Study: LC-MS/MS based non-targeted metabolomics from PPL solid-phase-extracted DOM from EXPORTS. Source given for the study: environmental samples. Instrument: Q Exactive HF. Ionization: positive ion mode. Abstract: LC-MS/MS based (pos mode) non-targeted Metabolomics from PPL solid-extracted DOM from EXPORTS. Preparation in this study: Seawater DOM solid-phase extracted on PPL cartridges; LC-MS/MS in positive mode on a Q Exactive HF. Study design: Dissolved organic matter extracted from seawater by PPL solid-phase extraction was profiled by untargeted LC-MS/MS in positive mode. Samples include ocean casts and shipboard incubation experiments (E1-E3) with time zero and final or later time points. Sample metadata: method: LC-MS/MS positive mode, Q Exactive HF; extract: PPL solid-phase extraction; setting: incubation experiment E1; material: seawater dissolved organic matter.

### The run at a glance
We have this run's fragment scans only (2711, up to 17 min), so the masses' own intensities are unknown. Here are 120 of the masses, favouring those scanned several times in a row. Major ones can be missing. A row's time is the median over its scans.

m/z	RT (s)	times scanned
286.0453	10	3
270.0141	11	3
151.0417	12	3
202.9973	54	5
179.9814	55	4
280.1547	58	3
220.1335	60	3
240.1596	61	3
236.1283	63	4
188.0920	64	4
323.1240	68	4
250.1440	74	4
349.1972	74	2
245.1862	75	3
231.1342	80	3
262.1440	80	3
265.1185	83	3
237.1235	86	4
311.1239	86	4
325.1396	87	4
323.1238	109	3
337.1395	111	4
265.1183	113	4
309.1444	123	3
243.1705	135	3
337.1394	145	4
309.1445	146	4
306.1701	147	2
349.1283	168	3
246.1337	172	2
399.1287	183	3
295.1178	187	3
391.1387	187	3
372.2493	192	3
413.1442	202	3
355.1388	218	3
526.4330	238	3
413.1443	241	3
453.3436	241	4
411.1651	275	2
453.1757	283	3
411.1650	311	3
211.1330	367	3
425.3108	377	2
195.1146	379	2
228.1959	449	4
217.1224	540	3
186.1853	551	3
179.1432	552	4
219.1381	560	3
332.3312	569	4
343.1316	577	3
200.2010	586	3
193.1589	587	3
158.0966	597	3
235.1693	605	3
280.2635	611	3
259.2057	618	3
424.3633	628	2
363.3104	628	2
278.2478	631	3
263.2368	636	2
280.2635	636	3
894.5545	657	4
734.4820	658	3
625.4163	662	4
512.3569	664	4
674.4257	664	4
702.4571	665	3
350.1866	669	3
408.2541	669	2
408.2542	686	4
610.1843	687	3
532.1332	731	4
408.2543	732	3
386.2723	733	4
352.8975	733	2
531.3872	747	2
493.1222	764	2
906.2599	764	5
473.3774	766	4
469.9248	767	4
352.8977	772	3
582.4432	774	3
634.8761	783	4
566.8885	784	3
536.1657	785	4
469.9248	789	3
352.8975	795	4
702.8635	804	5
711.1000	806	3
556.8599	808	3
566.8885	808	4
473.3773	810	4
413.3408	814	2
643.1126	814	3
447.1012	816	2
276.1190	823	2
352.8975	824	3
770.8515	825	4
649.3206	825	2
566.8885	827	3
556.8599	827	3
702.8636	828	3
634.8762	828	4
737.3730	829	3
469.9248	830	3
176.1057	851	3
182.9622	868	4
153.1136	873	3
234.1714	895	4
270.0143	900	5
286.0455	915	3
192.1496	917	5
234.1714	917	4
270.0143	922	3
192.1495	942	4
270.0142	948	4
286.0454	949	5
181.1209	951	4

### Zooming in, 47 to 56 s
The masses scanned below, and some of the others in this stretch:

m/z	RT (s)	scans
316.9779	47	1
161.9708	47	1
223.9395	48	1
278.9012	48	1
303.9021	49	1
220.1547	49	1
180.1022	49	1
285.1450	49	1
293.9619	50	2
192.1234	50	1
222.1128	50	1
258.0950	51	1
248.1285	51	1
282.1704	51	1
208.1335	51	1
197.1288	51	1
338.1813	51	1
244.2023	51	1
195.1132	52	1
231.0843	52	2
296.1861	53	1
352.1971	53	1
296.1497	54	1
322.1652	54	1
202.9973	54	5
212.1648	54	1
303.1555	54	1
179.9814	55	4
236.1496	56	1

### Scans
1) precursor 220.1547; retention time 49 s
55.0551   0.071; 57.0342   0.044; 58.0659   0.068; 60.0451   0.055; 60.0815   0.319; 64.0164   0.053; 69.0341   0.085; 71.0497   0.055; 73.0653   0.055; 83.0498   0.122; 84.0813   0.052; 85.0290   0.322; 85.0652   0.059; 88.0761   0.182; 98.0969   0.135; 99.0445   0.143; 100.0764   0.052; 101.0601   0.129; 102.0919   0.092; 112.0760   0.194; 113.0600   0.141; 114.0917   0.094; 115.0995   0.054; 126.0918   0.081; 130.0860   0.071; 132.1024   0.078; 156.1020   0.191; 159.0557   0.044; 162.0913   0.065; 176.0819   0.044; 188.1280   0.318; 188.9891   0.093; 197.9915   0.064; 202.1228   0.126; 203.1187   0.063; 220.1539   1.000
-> Likely formula C10H21NO4 ([M+H]+, ion C10H22NO4+). Estimated probability 0.78.
Assigned peaks: 55.0551 C4H7+ | 57.0342 C3H5O+ | 58.0659 C3H8N+ | 60.0451 C2H6NO+ | 60.0815 C3H10N+ | 69.0341 C4H5O+ | 71.0497 C4H7O+ | 73.0653 C4H9O+ | 83.0498 C5H7O+ | 84.0813 C5H10N+ | 85.0290 C4H5O2+ | 85.0652 C5H9O+ | 88.0761 C4H10NO+ | 98.0969 C6H12N+ | 99.0445 C5H7O2+ | 100.0764 C5H10NO+ | 101.0601 C5H9O2+ | 102.0919 C5H12NO+ | 112.0760 C6H10NO+ | 113.0600 C6H9O2+ | 114.0917 C6H12NO+ | 126.0918 C7H12NO+ | 130.0860 C6H12NO2+ | 132.1024 C6H14NO2+ | 156.1020 C8H14NO2+ | 188.1280 C9H18NO3+ | 220.1539 C10H22NO4+ precursor

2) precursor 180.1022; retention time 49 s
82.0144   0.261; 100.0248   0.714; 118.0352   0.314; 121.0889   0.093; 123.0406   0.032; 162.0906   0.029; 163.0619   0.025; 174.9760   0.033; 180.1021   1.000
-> The ion is C10H14NO2+. This scan alone may not settle the call.

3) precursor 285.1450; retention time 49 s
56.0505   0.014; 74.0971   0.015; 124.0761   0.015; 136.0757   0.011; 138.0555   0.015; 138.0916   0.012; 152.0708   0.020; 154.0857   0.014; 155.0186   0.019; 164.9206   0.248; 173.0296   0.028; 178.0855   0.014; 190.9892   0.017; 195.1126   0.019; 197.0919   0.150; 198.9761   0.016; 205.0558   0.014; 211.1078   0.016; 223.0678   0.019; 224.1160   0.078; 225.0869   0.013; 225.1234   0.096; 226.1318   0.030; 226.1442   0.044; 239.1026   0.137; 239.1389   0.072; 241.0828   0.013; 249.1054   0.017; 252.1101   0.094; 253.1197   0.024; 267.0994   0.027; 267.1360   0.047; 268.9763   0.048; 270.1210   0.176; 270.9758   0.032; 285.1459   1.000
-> Tentative composition C13H21N2O5+. Estimated probability 0.69.
Assigned peaks: 56.0505 C3H6N+ | 74.0971 C4H12N+ | 124.0761 C7H10NO+ | 136.0757 C8H10NO+ | 138.0555 C7H8NO2+ | 138.0916 C8H12NO+ | 152.0708 C8H10NO2+ | 195.1126 C10H15N2O2+ | 197.0919 C9H13N2O3+ | 211.1078 C10H15N2O3+ | 224.1160 C11H16N2O3+• | 225.0869 C10H13N2O4+ | 225.1234 C11H17N2O3+ | 226.1318 C11H18N2O3+• | 226.1442 C12H20NO3+ | 239.1026 C11H15N2O4+ | 239.1389 C12H19N2O3+ | 241.0828 C10H13N2O5+ | 253.1197 C12H17N2O4+ | 270.1210 C12H18N2O5+• | 285.1459 C13H21N2O5+ precursor

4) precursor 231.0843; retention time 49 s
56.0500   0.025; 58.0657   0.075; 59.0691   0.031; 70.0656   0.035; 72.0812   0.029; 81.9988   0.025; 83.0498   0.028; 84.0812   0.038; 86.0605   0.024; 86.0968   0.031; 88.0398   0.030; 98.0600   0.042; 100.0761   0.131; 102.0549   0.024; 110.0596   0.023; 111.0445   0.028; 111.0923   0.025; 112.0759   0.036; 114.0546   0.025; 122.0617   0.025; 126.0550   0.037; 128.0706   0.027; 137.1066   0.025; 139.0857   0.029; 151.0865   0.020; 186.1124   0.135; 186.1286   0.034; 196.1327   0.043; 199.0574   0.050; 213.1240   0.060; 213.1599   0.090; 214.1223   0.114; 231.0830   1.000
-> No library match. No formula scored well. Fragments with one fitting formula: 128.0706 C6H10NO2+, 126.0550 C6H8NO2+, 112.0759 C6H10NO+, 111.0923 C6H11N2+, 102.0549 C4H8NO2+, 100.0761 C5H10NO+, 98.0600 C5H8NO+, 88.0398 C3H6NO2+, 86.0605 C4H8NO+, 84.0812 C5H10N+, 72.0812 C4H10N+, 70.0656 C4H8N+, 58.0657 C3H8N+, 56.0500 C3H6N+.

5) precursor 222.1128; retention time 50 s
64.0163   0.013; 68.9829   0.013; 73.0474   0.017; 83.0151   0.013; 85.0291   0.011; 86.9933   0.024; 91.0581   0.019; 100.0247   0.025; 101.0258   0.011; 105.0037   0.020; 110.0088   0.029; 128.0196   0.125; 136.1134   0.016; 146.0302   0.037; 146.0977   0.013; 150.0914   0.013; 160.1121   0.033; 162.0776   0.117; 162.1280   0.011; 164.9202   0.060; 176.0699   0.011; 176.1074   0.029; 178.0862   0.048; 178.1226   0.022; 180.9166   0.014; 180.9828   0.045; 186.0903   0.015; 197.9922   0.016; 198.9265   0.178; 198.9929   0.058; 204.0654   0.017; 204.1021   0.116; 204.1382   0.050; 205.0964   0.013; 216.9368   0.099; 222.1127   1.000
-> Tentative composition C12H16NO3+. This spectrum alone may not be enough to confirm it.

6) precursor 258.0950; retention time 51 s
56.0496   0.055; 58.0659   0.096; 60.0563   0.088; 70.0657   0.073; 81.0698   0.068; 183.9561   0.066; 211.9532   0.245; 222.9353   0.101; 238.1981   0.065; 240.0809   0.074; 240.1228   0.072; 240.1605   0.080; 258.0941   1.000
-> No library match. No formula scored well. Fragments with one fitting formula: 81.0698 C6H9+, 70.0657 C4H8N+, 56.0496 C3H6N+.

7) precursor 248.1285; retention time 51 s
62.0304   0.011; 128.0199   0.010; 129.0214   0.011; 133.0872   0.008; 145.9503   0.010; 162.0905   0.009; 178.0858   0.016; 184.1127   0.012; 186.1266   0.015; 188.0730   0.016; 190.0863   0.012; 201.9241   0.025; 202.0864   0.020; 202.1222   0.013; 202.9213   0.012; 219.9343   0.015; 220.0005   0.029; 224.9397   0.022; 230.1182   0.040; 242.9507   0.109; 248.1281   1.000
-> Tentative composition C14H18NO3+. This scan alone may not settle the call.

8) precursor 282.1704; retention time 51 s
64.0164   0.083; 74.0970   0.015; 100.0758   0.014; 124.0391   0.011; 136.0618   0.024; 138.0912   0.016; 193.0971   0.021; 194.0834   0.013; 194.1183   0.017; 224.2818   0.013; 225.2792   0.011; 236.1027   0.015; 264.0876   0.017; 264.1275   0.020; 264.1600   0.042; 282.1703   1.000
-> Likely formula C15H23NO4 ([M+H]+, ion C15H24NO4+). Estimated probability 0.87.
Structure candidates for C15H23NO4 [M+H]+, most likely first: 0.32 ethyl 4-[bis(2-hydroxypropyl)amino]benzoate, CCOC(=O)c1ccc(N(CC(C)O)CC(C)O)cc1 | 0.13 11-azaartemisinin, CC1CCC2C(C)C(O)=NC3OC4(C)CCC1C32OO4 | 0.55 not listed
Assigned peaks: 74.0970 C4H12N+ | 100.0758 C5H10NO+ | 124.0391 C6H6NO2+ | 136.0618 C4H10NO4+ | 138.0912 C8H12NO+ | 194.1183 C11H16NO2+ | 264.1600 C15H22NO3+ | 282.1703 C15H24NO4+ precursor

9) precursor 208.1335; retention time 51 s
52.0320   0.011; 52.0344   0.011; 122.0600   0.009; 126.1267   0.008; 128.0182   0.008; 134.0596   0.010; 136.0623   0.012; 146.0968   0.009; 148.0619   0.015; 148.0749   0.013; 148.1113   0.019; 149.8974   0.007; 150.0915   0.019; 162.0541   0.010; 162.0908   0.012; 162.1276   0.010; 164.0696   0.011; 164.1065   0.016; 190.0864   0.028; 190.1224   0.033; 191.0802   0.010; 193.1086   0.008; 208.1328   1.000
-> The ion is C12H18NO2+.

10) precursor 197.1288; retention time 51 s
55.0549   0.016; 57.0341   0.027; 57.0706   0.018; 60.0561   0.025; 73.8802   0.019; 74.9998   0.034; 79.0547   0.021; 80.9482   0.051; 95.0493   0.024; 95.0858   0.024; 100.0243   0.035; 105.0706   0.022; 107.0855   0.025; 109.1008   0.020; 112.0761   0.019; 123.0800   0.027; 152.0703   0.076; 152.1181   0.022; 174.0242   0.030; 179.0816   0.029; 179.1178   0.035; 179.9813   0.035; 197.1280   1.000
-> The ion is C10H17N2O2+. Estimated probability 0.95.
Assigned peaks: 55.0549 C4H7+ | 57.0341 C3H5O+ | 57.0706 C4H9+ | 79.0547 C6H7+ | 95.0493 C6H7O+ | 95.0858 C7H11+ | 105.0706 C8H9+ | 107.0855 C8H11+ | 109.1008 C8H13+ | 112.0761 C6H10NO+ | 123.0800 C8H11O+ | 152.0703 C8H10NO2+ | 179.1178 C10H15N2O+ | 197.1280 C10H17N2O2+ precursor

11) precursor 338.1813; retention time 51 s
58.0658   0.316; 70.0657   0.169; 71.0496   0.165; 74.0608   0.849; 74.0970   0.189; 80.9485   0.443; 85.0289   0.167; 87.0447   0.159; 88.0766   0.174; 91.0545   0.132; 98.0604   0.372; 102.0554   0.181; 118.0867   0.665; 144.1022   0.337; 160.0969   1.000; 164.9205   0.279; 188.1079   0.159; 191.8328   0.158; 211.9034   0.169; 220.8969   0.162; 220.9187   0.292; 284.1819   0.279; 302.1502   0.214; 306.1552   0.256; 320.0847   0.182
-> Likely formula C14H27NO8 ([M+H]+, ion C14H28NO8+). Estimated probability 0.80.
Assigned peaks: 58.0658 C3H8N+ | 70.0657 C4H8N+ | 71.0496 C4H7O+ | 74.0608 C3H8NO+ | 74.0970 C4H12N+ | 85.0289 C4H5O2+ | 87.0447 C4H7O2+ | 88.0766 C4H10NO+ | 91.0545 C7H7+ | 98.0604 C5H8NO+ | 102.0554 C4H8NO2+ | 118.0867 C5H12NO2+ | 144.1022 C7H14NO2+ | 160.0969 C7H14NO3+ | 188.1079 C12H14NO+ | 306.1552 C13H24NO7+

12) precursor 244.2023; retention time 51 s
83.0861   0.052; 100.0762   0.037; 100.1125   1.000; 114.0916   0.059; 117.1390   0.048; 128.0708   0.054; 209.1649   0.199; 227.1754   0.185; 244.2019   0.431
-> [M+H]+ of C12H25N3O2; best candidate, uncertain: N'-(6-aminohexyl)hexanediamide, NCCCCCCNC(=O)CCCCC(N)=O. Estimated probability 0.52.
Structure candidates for C12H25N3O2 [M+H]+, most likely first: 0.52 N'-(6-aminohexyl)hexanediamide, NCCCCCCNC(=O)CCCCC(N)=O | 0.48 not listed
Assigned peaks: 83.0861 C6H11+ | 100.1125 C6H14N+ | 114.0916 C6H12NO+ | 117.1390 C6H17N2+ | 128.0708 C6H10NO2+ | 209.1649 C12H21N2O+ | 227.1754 C12H23N2O2+ | 244.2019 C12H26N3O2+ precursor

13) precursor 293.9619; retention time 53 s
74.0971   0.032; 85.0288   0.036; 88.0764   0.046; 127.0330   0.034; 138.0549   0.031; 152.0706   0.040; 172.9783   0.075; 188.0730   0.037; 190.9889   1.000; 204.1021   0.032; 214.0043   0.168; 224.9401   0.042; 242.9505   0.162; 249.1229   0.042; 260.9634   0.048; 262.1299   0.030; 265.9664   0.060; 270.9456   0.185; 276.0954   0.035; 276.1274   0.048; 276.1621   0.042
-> Likely inorganic or metal-containing ion. Estimated probability 0.80.

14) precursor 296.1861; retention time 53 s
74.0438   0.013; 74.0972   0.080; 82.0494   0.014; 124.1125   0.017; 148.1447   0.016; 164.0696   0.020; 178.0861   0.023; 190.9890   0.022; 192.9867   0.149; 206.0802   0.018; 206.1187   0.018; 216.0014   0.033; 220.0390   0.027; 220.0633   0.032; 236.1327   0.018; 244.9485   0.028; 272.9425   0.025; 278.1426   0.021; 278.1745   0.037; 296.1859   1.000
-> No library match. No formula scored well. Fragments with one fitting formula: 148.1447 C6H18N3O+, 124.1125 C8H14N+, 74.0972 C4H12N+.

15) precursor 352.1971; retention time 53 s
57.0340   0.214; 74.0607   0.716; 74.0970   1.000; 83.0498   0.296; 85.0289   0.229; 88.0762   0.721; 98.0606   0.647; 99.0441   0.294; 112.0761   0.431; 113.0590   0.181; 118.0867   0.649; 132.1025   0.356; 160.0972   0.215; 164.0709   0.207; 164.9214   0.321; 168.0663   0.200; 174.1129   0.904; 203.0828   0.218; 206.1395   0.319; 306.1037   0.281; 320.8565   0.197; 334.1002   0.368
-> Likely formula C15H29NO8 ([M+H]+, ion C15H30NO8+). This scan alone may not settle the call. Estimated probability 0.89.
Assigned peaks: 57.0340 C3H5O+ | 74.0607 C3H8NO+ | 74.0970 C4H12N+ | 83.0498 C5H7O+ | 85.0289 C4H5O2+ | 88.0762 C4H10NO+ | 98.0606 C5H8NO+ | 99.0441 C5H7O2+ | 112.0761 C6H10NO+ | 118.0867 C5H12NO2+ | 132.1025 C6H14NO2+ | 160.0972 C7H14NO3+ | 164.0709 C9H10NO2+ | 168.0663 C8H10NO3+ | 174.1129 C8H16NO3+ | 206.1395 C9H20NO4+

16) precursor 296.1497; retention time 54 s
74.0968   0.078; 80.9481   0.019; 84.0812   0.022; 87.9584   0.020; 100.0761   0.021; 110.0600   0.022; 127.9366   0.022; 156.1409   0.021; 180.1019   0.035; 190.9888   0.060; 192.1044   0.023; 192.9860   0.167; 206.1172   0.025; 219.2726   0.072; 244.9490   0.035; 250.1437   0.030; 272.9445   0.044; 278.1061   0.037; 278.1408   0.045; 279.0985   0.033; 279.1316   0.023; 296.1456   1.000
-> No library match. No formula scored well. Losses from the precursor: H2O to 278.1408. Fragments with one fitting formula: 110.0600 C6H8NO+, 100.0761 C5H10NO+, 84.0812 C5H10N+, 74.0968 C4H12N+.

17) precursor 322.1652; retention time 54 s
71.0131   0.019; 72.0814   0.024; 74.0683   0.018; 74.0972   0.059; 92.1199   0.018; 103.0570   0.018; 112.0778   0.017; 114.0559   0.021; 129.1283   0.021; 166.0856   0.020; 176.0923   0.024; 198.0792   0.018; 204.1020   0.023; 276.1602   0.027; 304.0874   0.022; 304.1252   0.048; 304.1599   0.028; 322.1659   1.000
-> Tentative composition C17H24NO5+. Estimated probability 0.81.
Structure candidates for C17H23NO5 [M+H]+, most likely first: 0.22 5-(4-ethoxycarbonylanilino)-5-oxo-2-propylpentanoic acid, CCCC(CCC(=O)Nc1ccc(C(=O)OCC)cc1)C(=O)O | 0.11 CCC1C2C(CCCN3C(=O)CCC23O)OC12C=C(C)C(=O)O2 | 0.67 not listed
Assigned peaks: 71.0131 C3H3O2+ | 72.0814 C4H10N+ | 74.0972 C4H12N+ | 114.0559 C5H8NO2+ | 129.1283 C8H17O+ | 176.0923 C7H14NO4+ | 204.1020 C12H14NO2+ | 276.1602 C16H22NO3+ | 322.1659 C17H24NO5+ precursor

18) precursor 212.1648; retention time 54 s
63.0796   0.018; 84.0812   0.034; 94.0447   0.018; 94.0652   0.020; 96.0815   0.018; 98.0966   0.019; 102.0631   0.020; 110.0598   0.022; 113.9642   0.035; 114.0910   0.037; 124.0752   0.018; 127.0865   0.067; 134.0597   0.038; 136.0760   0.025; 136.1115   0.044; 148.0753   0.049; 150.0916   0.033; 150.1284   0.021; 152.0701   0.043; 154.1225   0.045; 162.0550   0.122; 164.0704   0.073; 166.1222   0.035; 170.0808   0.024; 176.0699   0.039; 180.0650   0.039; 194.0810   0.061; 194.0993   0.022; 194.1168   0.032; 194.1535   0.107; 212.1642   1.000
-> The ion is C12H22NO2+. May be an in-source fragment.

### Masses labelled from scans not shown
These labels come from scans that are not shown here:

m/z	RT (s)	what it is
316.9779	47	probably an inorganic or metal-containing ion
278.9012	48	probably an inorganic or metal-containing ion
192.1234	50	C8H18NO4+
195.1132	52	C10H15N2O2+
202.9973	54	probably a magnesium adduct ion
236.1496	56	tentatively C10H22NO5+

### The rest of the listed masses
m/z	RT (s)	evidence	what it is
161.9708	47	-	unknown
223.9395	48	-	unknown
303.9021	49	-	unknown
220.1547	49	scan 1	probably C10H21NO4 [M+H]+
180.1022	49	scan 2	probably C10H14NO2+
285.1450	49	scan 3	tentatively C13H21N2O5+
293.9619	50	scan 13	probably an inorganic or metal-containing ion
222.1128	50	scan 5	tentatively C12H16NO3+
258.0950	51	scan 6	unknown
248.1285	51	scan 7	tentatively C14H18NO3+
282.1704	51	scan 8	probably C15H23NO4 [M+H]+
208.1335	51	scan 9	probably C12H18NO2+
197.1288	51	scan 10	C10H17N2O2+
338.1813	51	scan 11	probably C14H27NO8 [M+H]+
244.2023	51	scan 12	tentatively N'-(6-aminohexyl)hexanediamide, C12H25N3O2 [M+H]+, usually a lab contaminant
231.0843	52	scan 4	unknown
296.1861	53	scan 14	unknown
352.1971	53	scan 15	probably C15H29NO8 [M+H]+
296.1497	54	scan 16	unknown
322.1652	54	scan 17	tentatively C17H24NO5+
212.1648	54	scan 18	probably C12H22NO2+
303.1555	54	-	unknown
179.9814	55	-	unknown